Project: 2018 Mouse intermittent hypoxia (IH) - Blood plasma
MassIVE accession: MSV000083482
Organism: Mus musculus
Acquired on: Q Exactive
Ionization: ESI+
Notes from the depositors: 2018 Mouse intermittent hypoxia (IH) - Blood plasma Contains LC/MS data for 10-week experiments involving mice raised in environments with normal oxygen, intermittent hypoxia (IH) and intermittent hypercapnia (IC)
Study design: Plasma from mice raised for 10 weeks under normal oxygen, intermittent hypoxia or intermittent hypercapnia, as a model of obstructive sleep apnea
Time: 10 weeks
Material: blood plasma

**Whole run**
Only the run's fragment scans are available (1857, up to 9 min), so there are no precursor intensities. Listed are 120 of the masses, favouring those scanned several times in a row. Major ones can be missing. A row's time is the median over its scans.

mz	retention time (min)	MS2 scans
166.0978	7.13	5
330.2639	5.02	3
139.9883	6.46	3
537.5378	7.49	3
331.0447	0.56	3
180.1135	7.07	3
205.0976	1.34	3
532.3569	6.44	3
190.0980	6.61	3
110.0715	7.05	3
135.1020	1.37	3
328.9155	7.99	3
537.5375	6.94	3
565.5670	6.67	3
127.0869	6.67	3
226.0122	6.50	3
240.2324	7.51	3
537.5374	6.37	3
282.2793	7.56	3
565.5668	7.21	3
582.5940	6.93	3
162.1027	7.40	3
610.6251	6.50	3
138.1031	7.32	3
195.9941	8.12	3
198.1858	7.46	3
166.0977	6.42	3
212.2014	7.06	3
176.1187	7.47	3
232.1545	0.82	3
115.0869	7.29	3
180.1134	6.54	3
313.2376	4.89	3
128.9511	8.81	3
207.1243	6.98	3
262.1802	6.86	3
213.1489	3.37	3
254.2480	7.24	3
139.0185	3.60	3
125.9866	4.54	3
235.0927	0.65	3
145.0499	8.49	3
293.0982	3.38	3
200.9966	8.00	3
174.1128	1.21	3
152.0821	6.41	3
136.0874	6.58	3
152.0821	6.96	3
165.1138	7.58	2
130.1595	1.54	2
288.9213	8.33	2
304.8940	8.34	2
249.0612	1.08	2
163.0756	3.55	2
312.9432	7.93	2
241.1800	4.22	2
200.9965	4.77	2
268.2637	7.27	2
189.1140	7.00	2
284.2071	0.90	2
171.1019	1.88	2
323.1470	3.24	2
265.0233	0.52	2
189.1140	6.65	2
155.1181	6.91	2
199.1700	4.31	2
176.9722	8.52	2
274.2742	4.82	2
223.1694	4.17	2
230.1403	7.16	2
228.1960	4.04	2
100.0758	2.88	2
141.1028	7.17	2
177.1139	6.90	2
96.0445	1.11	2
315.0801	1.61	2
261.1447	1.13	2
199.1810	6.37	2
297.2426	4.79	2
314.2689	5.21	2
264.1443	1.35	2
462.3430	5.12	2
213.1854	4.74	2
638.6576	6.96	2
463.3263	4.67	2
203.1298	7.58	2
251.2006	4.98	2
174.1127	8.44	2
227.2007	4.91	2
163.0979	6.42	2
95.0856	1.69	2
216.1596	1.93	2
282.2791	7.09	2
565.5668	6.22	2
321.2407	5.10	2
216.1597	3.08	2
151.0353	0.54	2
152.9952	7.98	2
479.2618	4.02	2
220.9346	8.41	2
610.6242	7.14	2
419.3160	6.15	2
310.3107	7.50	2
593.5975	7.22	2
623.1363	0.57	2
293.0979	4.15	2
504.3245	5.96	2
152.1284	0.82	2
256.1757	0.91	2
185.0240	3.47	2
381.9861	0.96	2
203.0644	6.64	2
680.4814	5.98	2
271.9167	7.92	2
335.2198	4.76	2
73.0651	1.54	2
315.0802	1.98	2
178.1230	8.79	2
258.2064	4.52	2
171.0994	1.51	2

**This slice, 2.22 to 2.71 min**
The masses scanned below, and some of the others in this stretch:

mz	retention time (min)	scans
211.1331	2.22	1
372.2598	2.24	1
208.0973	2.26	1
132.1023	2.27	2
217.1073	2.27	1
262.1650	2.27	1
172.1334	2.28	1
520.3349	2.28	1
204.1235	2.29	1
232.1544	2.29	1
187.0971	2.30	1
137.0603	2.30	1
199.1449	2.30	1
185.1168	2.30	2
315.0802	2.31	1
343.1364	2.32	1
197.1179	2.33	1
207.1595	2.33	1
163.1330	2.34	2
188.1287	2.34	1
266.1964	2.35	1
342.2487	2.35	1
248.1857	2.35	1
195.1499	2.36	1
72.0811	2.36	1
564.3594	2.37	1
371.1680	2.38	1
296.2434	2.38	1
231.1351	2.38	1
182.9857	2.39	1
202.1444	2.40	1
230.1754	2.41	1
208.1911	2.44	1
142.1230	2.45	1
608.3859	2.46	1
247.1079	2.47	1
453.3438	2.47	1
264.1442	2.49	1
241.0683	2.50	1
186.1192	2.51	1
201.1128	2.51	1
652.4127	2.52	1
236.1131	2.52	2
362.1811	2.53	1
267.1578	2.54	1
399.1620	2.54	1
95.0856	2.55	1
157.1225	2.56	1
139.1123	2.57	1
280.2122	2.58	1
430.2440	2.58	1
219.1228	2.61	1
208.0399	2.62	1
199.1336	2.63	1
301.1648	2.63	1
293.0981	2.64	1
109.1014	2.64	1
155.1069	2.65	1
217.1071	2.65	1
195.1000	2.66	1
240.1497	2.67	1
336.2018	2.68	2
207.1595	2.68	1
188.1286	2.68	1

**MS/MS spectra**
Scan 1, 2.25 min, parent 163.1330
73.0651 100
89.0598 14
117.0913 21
Likely Diethylene glycol diethyl ether, CCOCCOCCOCC (C8H18O3, [M+H]+). (p = 0.79). Class: Organooxygen compounds.
Peaks:
73.0651 = C4H9O+ from *CCOCC
89.0598 = C4H9O2+ from *OCCOCC
117.0913 = C6H13O2+ loss of C2H6O
Chance of each structure for C8H18O3 [M+H]+:
Diethylene glycol diethyl ether, CCOCCOCCOCC, p=79%
other, p=21%

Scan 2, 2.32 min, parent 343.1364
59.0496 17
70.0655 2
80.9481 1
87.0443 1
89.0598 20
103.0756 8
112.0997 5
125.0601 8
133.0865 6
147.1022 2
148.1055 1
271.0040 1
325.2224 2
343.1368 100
Fragments with one fitting formula: 147.1022 C7H15O3+, 133.0865 C6H13O3+, 125.0601 C7H9O2+, 103.0756 C5H11O2+, 89.0598 C4H9O2+, 87.0443 C4H7O2+, 70.0655 C4H8N+, 59.0496 C3H7O+. Often a marker: 133.0865 (polyethylene glycol unit), 89.0598 (polyethylene glycol unit); isomers are possible.

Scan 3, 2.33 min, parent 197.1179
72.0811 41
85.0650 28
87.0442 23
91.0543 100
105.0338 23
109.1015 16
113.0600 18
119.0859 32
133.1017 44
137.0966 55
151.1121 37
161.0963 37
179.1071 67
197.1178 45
Ion C11H17O3+, likely [M+H]+ of C11H16O3; structure open. (p = 0.70).
Peaks:
85.0650 = C5H9O+
87.0442 = C4H7O2+
91.0543 = C7H7+
105.0338 = C7H5O+
109.1015 = C8H13+ loss of C3H4O3
113.0600 = C6H9O2+ loss of C5H8O
119.0859 = C9H11+ loss of C2H6O3
133.1017 = C10H13+ loss of CH2O2 + H2O
137.0966 = C9H13O+ loss of C2H4O2
151.1121 = C10H15O+ loss of CH2O2
161.0963 = C11H13O+ loss of 2 H2O
179.1071 = C11H15O2+ loss of H2O
197.1178 = C11H17O3+ precursor

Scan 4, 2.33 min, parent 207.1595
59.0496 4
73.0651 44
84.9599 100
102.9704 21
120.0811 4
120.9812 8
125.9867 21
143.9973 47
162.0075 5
Ion C10H23O4+, likely [M+H]+ of C10H22O4; structure open. Much of the strong signal is not assigned to this ion.

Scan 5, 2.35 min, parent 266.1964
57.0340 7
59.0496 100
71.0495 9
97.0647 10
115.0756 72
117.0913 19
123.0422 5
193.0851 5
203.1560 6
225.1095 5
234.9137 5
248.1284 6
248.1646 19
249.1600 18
Ion C12H28NO5+, likely [M+NH4]+ of C12H24O5; structure open. (p = 0.95). Class: Organooxygen compounds.
Peaks:
57.0340 = C3H5O+
59.0496 = C3H7O+
71.0495 = C4H7O+
97.0647 = C6H9O+
115.0756 = C6H11O2+
117.0913 = C6H13O2+

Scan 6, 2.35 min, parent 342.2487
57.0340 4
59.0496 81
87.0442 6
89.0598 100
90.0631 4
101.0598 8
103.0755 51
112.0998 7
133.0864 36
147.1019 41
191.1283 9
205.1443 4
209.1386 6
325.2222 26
Ion C15H36NO7+, likely [M+NH4]+ of C15H32O7; structure open. (p = 0.99). Class: Organooxygen compounds.
Peaks:
57.0340 = C3H5O+
59.0496 = C3H7O+
87.0442 = C4H7O2+
89.0598 = C4H9O2+
101.0598 = C5H9O2+
103.0755 = C5H11O2+
133.0864 = C6H13O3+
147.1019 = C7H15O3+
209.1386 = C9H21O5+
325.2222 = C15H33O7+ loss of NH3
Chance of each structure for C15H32O7 [M+NH4]+:
CCOCCOCCOCCOCCOCCOCCOC, p=11%
COCCOCCCOCCOCCOCCOCCOC (in silico), p=8%
OCCCOCCCOCCCOCCOCCOCCO (in silico), p=3%
other, p=78%

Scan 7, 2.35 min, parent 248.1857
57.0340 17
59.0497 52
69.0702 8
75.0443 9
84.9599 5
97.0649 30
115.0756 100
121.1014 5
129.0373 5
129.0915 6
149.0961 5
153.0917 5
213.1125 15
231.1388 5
Ion C12H26NO4+, likely [M+NH4]+ of C12H22O4; structure open. (p = 0.90).
Peaks:
57.0340 = C3H5O+
59.0497 = C3H7O+
69.0702 = C5H9+
75.0443 = C3H7O2+
97.0649 = C6H9O+
115.0756 = C6H11O2+
121.1014 = C9H13+
129.0915 = C7H13O2+
149.0961 = C10H13O+
153.0917 = C9H13O2+

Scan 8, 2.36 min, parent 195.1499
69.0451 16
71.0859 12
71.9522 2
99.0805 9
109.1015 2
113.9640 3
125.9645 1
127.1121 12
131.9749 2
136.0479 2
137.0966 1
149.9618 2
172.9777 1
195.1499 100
Ion formula probably C11H19N2O+. (p = 0.87). Class: Azoles.
Peaks:
69.0451 = C3H5N2+
71.0859 = C5H11+
99.0805 = C6H11O+ loss of C5H8N2
109.1015 = C8H13+ loss of C3H6N2O
127.1121 = C8H15O+ loss of C3H4N2
137.0966 = C9H13O+ loss of C2H6N2
195.1499 = C11H19N2O+ precursor

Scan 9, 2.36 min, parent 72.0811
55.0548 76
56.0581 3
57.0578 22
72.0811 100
Ion formula C4H10N+; adduct and structure open. (p = 1.00).
Peaks:
55.0548 = C4H7+ loss of NH3
72.0811 = C4H10N+ precursor

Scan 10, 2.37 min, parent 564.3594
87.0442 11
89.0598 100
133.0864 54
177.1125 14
dodecaethylene glycol, C24H50O13, [M+NH4]+, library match (level 2). SMILES OCCOCCOCCOCCOCCOCCOCCOCCOCCOCCOCCOCCO. Belongs to Organooxygen compounds.
Peaks:
87.0442 = C4H7O2+
89.0598 = C4H9O2+ from *CCOCCO
133.0864 = C6H13O3+ from *CCOCCOCCO
177.1125 = C8H17O4+ from *CCOCCOCCOCCO

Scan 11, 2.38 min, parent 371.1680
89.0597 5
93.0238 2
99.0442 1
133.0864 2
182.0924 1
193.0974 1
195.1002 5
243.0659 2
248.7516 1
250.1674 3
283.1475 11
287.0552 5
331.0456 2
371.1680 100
Ion formula probably C16H28NaO8+. A better scan would help confirm this.

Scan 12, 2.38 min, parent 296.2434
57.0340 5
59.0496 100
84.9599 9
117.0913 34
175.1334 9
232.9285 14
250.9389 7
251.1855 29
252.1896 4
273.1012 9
Ion C14H34NO5+, likely [M+NH4]+ of C14H30O5; structure open. (p = 0.74).
Peaks:
57.0340 = C3H5O+
59.0496 = C3H7O+
117.0913 = C6H13O2+
251.1855 = C12H27O5+ loss of C2H7N
Chance of each structure for C14H30O5 [M+NH4]+:
CCOCC(C)OCC(C)OCC(C)OCC(C)O, p=39%
2-[2-[2-(2-ethoxypropoxy)propoxy]propoxy]propan-1-ol, CCOC(C)COC(C)COC(C)COC(C)CO, p=23%
other, p=38%

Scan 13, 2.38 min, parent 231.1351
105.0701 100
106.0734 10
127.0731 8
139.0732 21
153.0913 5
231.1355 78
Tentatively 2-N-[(2-methylphenyl)methyl]-1,3,5-triazine-2,4,6-triamine, Cc1ccccc1CNc1nc(N)nc(N)n1 (C11H14N6, [M+H]+). (p = 0.50). Class: Benzene and substituted derivatives.
Chance of each structure for C11H14N6 [M+H]+:
2-N-[(2-methylphenyl)methyl]-1,3,5-triazine-2,4,6-triamine, Cc1ccccc1CNc1nc(N)nc(N)n1, p=50%
2-N-[(4-methylphenyl)methyl]-1,3,5-triazine-2,4,6-triamine, Cc1ccc(CNc2nc(N)nc(N)n2)cc1, p=4%
other, p=46%

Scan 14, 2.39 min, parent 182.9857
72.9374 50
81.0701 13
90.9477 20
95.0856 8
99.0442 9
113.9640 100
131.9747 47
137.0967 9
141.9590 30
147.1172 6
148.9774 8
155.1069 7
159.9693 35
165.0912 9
Likely inorganic or metal-containing ion. A better scan would help confirm this. (p = 0.78)

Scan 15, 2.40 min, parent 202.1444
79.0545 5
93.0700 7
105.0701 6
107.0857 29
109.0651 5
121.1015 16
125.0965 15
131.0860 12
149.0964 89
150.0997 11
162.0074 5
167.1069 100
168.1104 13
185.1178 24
Ion C10H20NO3+, likely [M+NH4]+ of C10H16O3; structure open. (p = 0.97). Class: Lactones.
Peaks:
79.0545 = C6H7+
93.0700 = C7H9+
105.0701 = C8H9+
107.0857 = C8H11+
109.0651 = C7H9O+
121.1015 = C9H13+
125.0965 = C8H13O+ loss of C2H7NO2
131.0860 = C10H11+
149.0964 = C10H13O+ loss of 2 H2O + NH3
167.1069 = C10H15O2+ loss of H2O + NH3
185.1178 = C10H17O3+ loss of NH3
Chance of each structure for C10H16O3 [M+NH4]+:
CC(=O)CCCCC1CCC(=O)O1 (in silico), p=17%
CC(=O)CCC1CC(=O)OC1(C)C, p=3%
6,6-dimethyl-5-(2-oxopropyl)oxan-2-one, CC(=O)CC1CCC(=O)OC1(C)C, p=3%
other, p=77%

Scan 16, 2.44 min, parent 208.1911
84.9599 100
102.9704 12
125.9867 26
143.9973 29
Ion formula probably C10H26NO3+. The call may need more than this one scan. Much of the strong signal is not assigned to this ion.

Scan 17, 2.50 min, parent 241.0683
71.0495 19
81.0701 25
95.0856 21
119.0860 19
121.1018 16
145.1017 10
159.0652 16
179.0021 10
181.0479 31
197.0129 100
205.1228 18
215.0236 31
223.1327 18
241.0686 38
Ion formula probably C9H14NaO6+. A better scan would help confirm this.

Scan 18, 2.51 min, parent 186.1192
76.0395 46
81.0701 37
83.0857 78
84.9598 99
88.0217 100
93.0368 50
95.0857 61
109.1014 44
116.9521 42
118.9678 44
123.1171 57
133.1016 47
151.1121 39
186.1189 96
Fragments with one fitting formula: 123.1171 C9H15+, 109.1014 C8H13+.

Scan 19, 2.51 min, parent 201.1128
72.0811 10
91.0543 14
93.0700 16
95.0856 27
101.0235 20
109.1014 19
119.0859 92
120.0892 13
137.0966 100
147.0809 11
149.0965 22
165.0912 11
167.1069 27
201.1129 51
Ion C10H17O4+, likely [M+H]+ of C10H16O4; structure open. (p = 0.82).
Peaks:
91.0543 = C7H7+
93.0700 = C7H9+
95.0856 = C7H11+
101.0235 = C4H5O3+
109.1014 = C8H13+ loss of C2H4O4
119.0859 = C9H11+
137.0966 = C9H13O+ loss of CH2O2 + H2O
147.0809 = C10H11O+ loss of 3 H2O
165.0912 = C10H13O2+ loss of 2 H2O
201.1129 = C10H17O4+ precursor

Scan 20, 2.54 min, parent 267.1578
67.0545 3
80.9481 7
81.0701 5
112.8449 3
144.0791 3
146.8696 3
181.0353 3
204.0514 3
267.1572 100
Ion formula probably C13H24NaO4+. A better scan would help confirm this.

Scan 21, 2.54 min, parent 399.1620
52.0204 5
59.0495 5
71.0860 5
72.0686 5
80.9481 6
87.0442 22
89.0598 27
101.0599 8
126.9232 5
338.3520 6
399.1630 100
Fragments with one fitting formula: 101.0599 C5H9O2+, 89.0598 C4H9O2+, 87.0442 C4H7O2+, 71.0860 C5H11+, 59.0495 C3H7O+. Often a marker: 89.0598 (polyethylene glycol unit); isomers are possible. Tentative formulas, best first: C14H27N2O11+ 0.09.

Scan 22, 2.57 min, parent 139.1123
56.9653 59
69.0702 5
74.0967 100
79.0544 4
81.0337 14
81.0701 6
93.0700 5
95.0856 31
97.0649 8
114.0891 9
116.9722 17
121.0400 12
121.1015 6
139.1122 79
Ion formula probably C9H15O+. Much of the strong signal is not assigned to this ion.

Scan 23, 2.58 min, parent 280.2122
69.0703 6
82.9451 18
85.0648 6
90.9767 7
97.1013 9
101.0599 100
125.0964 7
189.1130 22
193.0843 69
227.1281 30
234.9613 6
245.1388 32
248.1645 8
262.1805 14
Ion formula probably C13H30NO5+. Much of the strong signal is not assigned to this ion.

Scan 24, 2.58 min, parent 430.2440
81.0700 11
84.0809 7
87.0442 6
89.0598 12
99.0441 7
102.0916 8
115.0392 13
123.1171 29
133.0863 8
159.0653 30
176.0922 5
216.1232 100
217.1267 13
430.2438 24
Likely COC(=O)CCC(=O)OCCN1C(C)(C)CC(OC(=O)CCC(=O)OC)CC1(C)C (C21H35NO8, [M+H]+). (p = 0.77). Class: Carboxylic acids and derivatives.
Peaks:
81.0700 = C6H9+
84.0809 = C5H10N+ tetrahydropyridinium (piperidine type)
87.0442 = C4H7O2+ from *CCC(=O)OC
89.0598 = C4H9O2+ from *CCC(=O)OC
99.0441 = C5H7O2+
102.0916 = C5H12NO+
115.0392 = C5H7O3+ from *C(=O)CCC(=O)OC
123.1171 = C9H15+
133.0863 = C6H13O3+
159.0653 = C7H11O4+ from *CCOC(=O)CCC(=O)OC
176.0922 = C7H14NO4+
216.1232 = C10H18NO4+
430.2438 = C21H36NO8+ precursor
Chance of each structure for C21H35NO8 [M+H]+:
COC(=O)CCC(=O)OCCN1C(C)(C)CC(OC(=O)CCC(=O)OC)CC1(C)C, p=77%
other, p=23%

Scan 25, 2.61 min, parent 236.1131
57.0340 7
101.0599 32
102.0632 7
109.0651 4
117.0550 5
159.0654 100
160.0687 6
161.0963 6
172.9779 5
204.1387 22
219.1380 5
Tentatively triacetin, CC(=O)OCC(COC(C)=O)OC(C)=O (C9H14O6, [M+NH4]+). (p = 0.70).
Peaks:
57.0340 = C3H5O+
101.0599 = C5H9O2+
109.0651 = C7H9O+
117.0550 = C5H9O3+
159.0654 = C7H11O4+ loss of C2H7NO2
Chance of each structure for C9H14O6 [M+NH4]+:
triacetin, CC(=O)OCC(COC(C)=O)OC(C)=O, p=70%
1,1-diacetyloxypropan-2-yl acetate, CC(=O)OC(C)C(OC(C)=O)OC(C)=O, p=10%
(5-acetyloxy-1,4-dioxan-2-yl)methyl acetate, CC(=O)OCC1COC(OC(C)=O)CO1, p=5%
other, p=15%

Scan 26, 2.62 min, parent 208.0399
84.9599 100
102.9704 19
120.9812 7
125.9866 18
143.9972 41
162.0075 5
Likely calcium adduct ion: CaC7H10N3O2+. (p = 0.80)

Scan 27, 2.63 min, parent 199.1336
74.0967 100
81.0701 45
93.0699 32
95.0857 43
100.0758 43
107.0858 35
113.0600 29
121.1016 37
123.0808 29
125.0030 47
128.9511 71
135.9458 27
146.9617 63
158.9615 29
Ion formula probably C11H19O3+. Another ion of the same compound would help confirm this.

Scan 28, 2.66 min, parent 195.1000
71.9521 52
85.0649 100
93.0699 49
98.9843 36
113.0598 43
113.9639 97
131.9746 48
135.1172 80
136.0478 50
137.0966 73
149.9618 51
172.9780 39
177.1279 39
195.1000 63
Ion formula probably C9H16NaO3+. Another ion of the same compound would help confirm this.

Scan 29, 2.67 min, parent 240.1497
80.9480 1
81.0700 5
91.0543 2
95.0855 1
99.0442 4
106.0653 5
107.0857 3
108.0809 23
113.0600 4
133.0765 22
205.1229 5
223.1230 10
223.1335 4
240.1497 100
Tentatively Ditolylguanidine, Cc1ccccc1N=C(N)Nc1ccccc1C (C15H17N3, [M+H]+). (p = 0.58). Class: Benzene and substituted derivatives.
Peaks:
81.0700 = C6H9+
91.0543 = C7H7+
95.0855 = C7H11+
106.0653 = C7H8N+
107.0857 = C8H11+
108.0809 = C7H10N+
133.0765 = C8H9N2+
223.1230 = C15H15N2+ loss of NH3
240.1497 = C15H18N3+ precursor
Chance of each structure for C15H17N3 [M+H]+:
Ditolylguanidine, Cc1ccccc1N=C(N)Nc1ccccc1C, p=58%
other, p=42%

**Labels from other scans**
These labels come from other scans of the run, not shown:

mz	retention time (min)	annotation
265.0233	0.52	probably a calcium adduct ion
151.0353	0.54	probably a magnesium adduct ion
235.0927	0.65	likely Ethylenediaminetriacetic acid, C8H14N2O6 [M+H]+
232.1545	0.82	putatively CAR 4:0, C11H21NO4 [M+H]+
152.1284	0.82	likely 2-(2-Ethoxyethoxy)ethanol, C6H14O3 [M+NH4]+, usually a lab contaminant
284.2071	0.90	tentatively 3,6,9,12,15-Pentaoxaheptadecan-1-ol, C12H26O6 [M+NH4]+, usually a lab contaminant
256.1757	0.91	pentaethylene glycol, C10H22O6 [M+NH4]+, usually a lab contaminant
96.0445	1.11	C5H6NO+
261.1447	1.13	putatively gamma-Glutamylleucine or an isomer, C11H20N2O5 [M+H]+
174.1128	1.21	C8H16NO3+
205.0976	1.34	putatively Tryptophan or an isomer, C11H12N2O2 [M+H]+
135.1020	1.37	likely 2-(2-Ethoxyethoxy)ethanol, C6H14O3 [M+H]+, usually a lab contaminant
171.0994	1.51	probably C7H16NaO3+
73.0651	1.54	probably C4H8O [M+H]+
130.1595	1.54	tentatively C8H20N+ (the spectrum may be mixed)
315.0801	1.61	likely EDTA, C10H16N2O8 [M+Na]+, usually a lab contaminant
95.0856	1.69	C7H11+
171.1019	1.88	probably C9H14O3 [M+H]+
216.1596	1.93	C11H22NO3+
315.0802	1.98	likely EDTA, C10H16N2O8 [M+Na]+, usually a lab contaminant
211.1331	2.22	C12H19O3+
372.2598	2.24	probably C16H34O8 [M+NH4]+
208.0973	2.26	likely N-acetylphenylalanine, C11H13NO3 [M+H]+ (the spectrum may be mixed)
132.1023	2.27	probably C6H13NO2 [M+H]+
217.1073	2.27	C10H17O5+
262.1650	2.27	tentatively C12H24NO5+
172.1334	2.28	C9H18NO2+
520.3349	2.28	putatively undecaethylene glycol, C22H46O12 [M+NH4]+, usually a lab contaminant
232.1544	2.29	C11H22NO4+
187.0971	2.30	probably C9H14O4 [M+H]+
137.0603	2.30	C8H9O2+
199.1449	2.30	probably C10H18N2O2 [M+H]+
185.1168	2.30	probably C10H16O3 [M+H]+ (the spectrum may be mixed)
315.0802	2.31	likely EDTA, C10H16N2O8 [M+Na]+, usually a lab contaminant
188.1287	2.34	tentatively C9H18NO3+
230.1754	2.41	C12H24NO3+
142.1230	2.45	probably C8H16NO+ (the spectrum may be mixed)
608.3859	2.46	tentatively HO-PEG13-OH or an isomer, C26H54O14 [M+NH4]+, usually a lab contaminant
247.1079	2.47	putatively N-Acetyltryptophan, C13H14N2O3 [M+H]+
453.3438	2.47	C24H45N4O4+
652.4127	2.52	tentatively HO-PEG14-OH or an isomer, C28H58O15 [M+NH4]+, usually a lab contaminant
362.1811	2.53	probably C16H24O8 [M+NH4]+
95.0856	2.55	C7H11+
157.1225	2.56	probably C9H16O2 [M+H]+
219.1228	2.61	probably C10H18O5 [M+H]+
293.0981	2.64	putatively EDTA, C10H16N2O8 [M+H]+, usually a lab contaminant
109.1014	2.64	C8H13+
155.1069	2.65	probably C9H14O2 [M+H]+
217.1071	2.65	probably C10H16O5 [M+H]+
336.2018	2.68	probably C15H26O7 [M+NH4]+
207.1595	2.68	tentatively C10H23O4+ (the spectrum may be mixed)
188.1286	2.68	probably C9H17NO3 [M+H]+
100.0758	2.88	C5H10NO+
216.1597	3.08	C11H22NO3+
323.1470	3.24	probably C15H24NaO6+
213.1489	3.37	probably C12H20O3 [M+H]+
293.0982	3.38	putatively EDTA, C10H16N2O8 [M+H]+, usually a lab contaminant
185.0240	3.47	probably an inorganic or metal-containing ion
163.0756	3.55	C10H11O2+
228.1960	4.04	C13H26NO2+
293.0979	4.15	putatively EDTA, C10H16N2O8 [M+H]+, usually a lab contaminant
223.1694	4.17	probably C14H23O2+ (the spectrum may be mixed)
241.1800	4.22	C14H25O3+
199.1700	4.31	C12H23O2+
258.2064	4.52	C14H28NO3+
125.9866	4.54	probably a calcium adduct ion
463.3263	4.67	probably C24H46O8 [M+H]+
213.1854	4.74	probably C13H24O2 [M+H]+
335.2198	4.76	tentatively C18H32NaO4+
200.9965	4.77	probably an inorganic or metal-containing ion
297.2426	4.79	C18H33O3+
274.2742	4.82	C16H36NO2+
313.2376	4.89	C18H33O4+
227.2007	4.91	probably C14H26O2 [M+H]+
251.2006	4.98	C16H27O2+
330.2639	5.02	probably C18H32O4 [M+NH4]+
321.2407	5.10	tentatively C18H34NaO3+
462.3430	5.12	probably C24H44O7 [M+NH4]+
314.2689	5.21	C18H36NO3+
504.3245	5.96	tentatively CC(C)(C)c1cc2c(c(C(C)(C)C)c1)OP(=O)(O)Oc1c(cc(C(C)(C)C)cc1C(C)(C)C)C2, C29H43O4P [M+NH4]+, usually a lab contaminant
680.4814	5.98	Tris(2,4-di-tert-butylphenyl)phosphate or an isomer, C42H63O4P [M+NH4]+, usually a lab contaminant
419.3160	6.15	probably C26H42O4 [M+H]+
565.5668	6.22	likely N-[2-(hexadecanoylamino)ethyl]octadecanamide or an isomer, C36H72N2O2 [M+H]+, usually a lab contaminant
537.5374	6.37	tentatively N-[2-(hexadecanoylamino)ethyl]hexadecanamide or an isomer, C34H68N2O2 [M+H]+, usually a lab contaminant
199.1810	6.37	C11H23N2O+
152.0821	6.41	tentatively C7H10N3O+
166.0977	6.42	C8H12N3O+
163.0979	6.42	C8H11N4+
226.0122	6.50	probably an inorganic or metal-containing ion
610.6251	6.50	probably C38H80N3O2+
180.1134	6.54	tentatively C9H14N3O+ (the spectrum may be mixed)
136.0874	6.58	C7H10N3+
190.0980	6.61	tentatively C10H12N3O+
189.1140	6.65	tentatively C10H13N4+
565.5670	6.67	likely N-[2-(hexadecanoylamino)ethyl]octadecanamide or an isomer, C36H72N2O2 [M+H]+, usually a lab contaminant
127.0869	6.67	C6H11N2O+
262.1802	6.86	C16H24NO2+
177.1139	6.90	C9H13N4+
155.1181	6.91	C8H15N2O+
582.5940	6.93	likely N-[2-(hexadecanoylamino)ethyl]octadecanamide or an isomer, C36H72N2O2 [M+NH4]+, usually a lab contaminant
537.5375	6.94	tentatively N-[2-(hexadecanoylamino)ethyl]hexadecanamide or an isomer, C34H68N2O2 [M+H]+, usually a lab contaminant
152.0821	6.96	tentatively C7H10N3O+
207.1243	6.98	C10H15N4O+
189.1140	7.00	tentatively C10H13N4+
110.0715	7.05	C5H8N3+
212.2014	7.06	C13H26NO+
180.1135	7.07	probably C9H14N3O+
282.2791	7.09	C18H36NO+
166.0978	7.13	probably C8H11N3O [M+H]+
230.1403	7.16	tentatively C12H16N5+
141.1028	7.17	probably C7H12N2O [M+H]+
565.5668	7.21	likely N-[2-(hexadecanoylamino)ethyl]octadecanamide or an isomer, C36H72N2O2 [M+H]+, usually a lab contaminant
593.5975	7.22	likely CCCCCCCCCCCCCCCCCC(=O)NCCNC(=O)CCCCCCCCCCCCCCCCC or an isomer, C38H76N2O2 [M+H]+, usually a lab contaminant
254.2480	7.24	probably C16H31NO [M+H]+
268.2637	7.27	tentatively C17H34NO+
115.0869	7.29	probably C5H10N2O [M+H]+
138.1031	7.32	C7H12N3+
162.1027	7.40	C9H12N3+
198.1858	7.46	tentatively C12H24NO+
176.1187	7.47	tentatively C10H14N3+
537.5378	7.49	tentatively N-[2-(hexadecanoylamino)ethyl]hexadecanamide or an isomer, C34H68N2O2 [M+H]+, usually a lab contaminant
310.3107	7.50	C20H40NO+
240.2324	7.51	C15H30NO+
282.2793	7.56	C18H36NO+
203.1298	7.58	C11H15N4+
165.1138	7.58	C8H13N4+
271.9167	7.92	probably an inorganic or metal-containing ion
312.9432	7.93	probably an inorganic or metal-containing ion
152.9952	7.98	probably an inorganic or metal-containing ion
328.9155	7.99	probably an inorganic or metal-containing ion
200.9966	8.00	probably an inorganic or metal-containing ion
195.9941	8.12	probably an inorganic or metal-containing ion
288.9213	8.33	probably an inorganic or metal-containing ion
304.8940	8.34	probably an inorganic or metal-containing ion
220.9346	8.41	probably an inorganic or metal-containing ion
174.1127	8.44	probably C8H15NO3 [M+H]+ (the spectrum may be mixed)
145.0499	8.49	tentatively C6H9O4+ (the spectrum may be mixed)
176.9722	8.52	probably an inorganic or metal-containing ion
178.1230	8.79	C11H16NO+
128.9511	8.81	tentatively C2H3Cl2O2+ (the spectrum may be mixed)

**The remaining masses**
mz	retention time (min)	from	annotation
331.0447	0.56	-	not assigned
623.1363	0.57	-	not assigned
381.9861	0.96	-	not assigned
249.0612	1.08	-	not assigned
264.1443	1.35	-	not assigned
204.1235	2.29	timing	probably [M+NH4]+ of the molecule that gives 187.0971 (C9H14O4)
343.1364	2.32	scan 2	not assigned
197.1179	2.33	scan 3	probably C11H16O3 [M+H]+
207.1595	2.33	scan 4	probably C10H22O4 [M+H]+ (the spectrum may be mixed)
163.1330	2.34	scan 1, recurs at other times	likely Diethylene glycol diethyl ether, C8H18O3 [M+H]+, usually a lab contaminant (perhaps background, or a peak's tail)
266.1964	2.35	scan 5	probably C12H24O5 [M+NH4]+
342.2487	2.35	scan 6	probably C15H32O7 [M+NH4]+
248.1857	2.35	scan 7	probably C12H22O4 [M+NH4]+
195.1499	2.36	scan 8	tentatively C11H19N2O+
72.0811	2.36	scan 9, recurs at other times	C4H10N+ (perhaps background, or a peak's tail)
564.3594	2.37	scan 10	putatively dodecaethylene glycol, C24H50O13 [M+NH4]+, usually a lab contaminant
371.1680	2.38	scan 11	tentatively C16H28NaO8+
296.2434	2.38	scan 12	probably C14H30O5 [M+NH4]+
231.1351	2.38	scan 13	tentatively 2-N-[(2-methylphenyl)methyl]-1,3,5-triazine-2,4,6-triamine, C11H14N6 [M+H]+
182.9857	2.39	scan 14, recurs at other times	probably an inorganic or metal-containing ion (perhaps background, or a peak's tail)
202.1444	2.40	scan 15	probably C10H16O3 [M+NH4]+
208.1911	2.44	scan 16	tentatively C10H26NO3+ (the spectrum may be mixed)
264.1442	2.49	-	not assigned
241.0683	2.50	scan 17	tentatively C9H14NaO6+
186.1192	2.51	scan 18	not assigned
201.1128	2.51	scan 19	probably C10H16O4 [M+H]+
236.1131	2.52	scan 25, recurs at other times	tentatively triacetin, C9H14O6 [M+NH4]+ (perhaps background, or a peak's tail)
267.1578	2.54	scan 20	tentatively C13H24NaO4+
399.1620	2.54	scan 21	not assigned
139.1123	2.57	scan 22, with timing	probably [M+H-H2O]+ of the molecule that gives 157.1225 (C9H16O2)
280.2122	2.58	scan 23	tentatively C13H30NO5+ (the spectrum may be mixed)
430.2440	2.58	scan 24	likely COC(=O)CCC(=O)OCCN1C(C)(C)CC(OC(=O)CCC(=O)OC)CC1(C)C, C21H35NO8 [M+H]+, usually a lab contaminant
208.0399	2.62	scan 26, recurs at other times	probably a calcium adduct ion (perhaps background, or a peak's tail)
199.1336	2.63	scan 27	tentatively C11H19O3+
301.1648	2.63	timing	probably [M+H-H2O]+ of the molecule that gives 336.2018 (C15H26O7)
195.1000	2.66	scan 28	tentatively C9H16NaO3+
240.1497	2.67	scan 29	tentatively Ditolylguanidine, C15H17N3 [M+H]+, usually a lab contaminant
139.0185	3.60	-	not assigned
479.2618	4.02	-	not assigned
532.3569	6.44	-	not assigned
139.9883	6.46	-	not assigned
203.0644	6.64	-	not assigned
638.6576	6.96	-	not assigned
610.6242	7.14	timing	probably [M+NH4]+ of the molecule that gives 593.5975 (C38H76N2O2), usually a lab contaminant

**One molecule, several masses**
- At 2.30 min, 2 masses probably come from one molecule, C9H14O4: 187.0971 [M+H]+ and 204.1235 [M+NH4]+.
- At 2.56 min, 2 masses probably come from one molecule, C9H16O2: 157.1225 [M+H]+ and 139.1123 [M+H-H2O]+.
- At 2.68 min, 2 masses probably come from one molecule, C15H26O7: 336.2018 [M+NH4]+ and 301.1648 [M+H-H2O]+.
- At 7.22 min, 2 masses probably come from one molecule, likely CCCCCCCCCCCCCCCCCC(=O)NCCNC(=O)CCCCCCCCCCCCCCCCC or an isomer (C38H76N2O2), usually a lab contaminant: 593.5975 [M+H]+ and 610.6242 [M+NH4]+.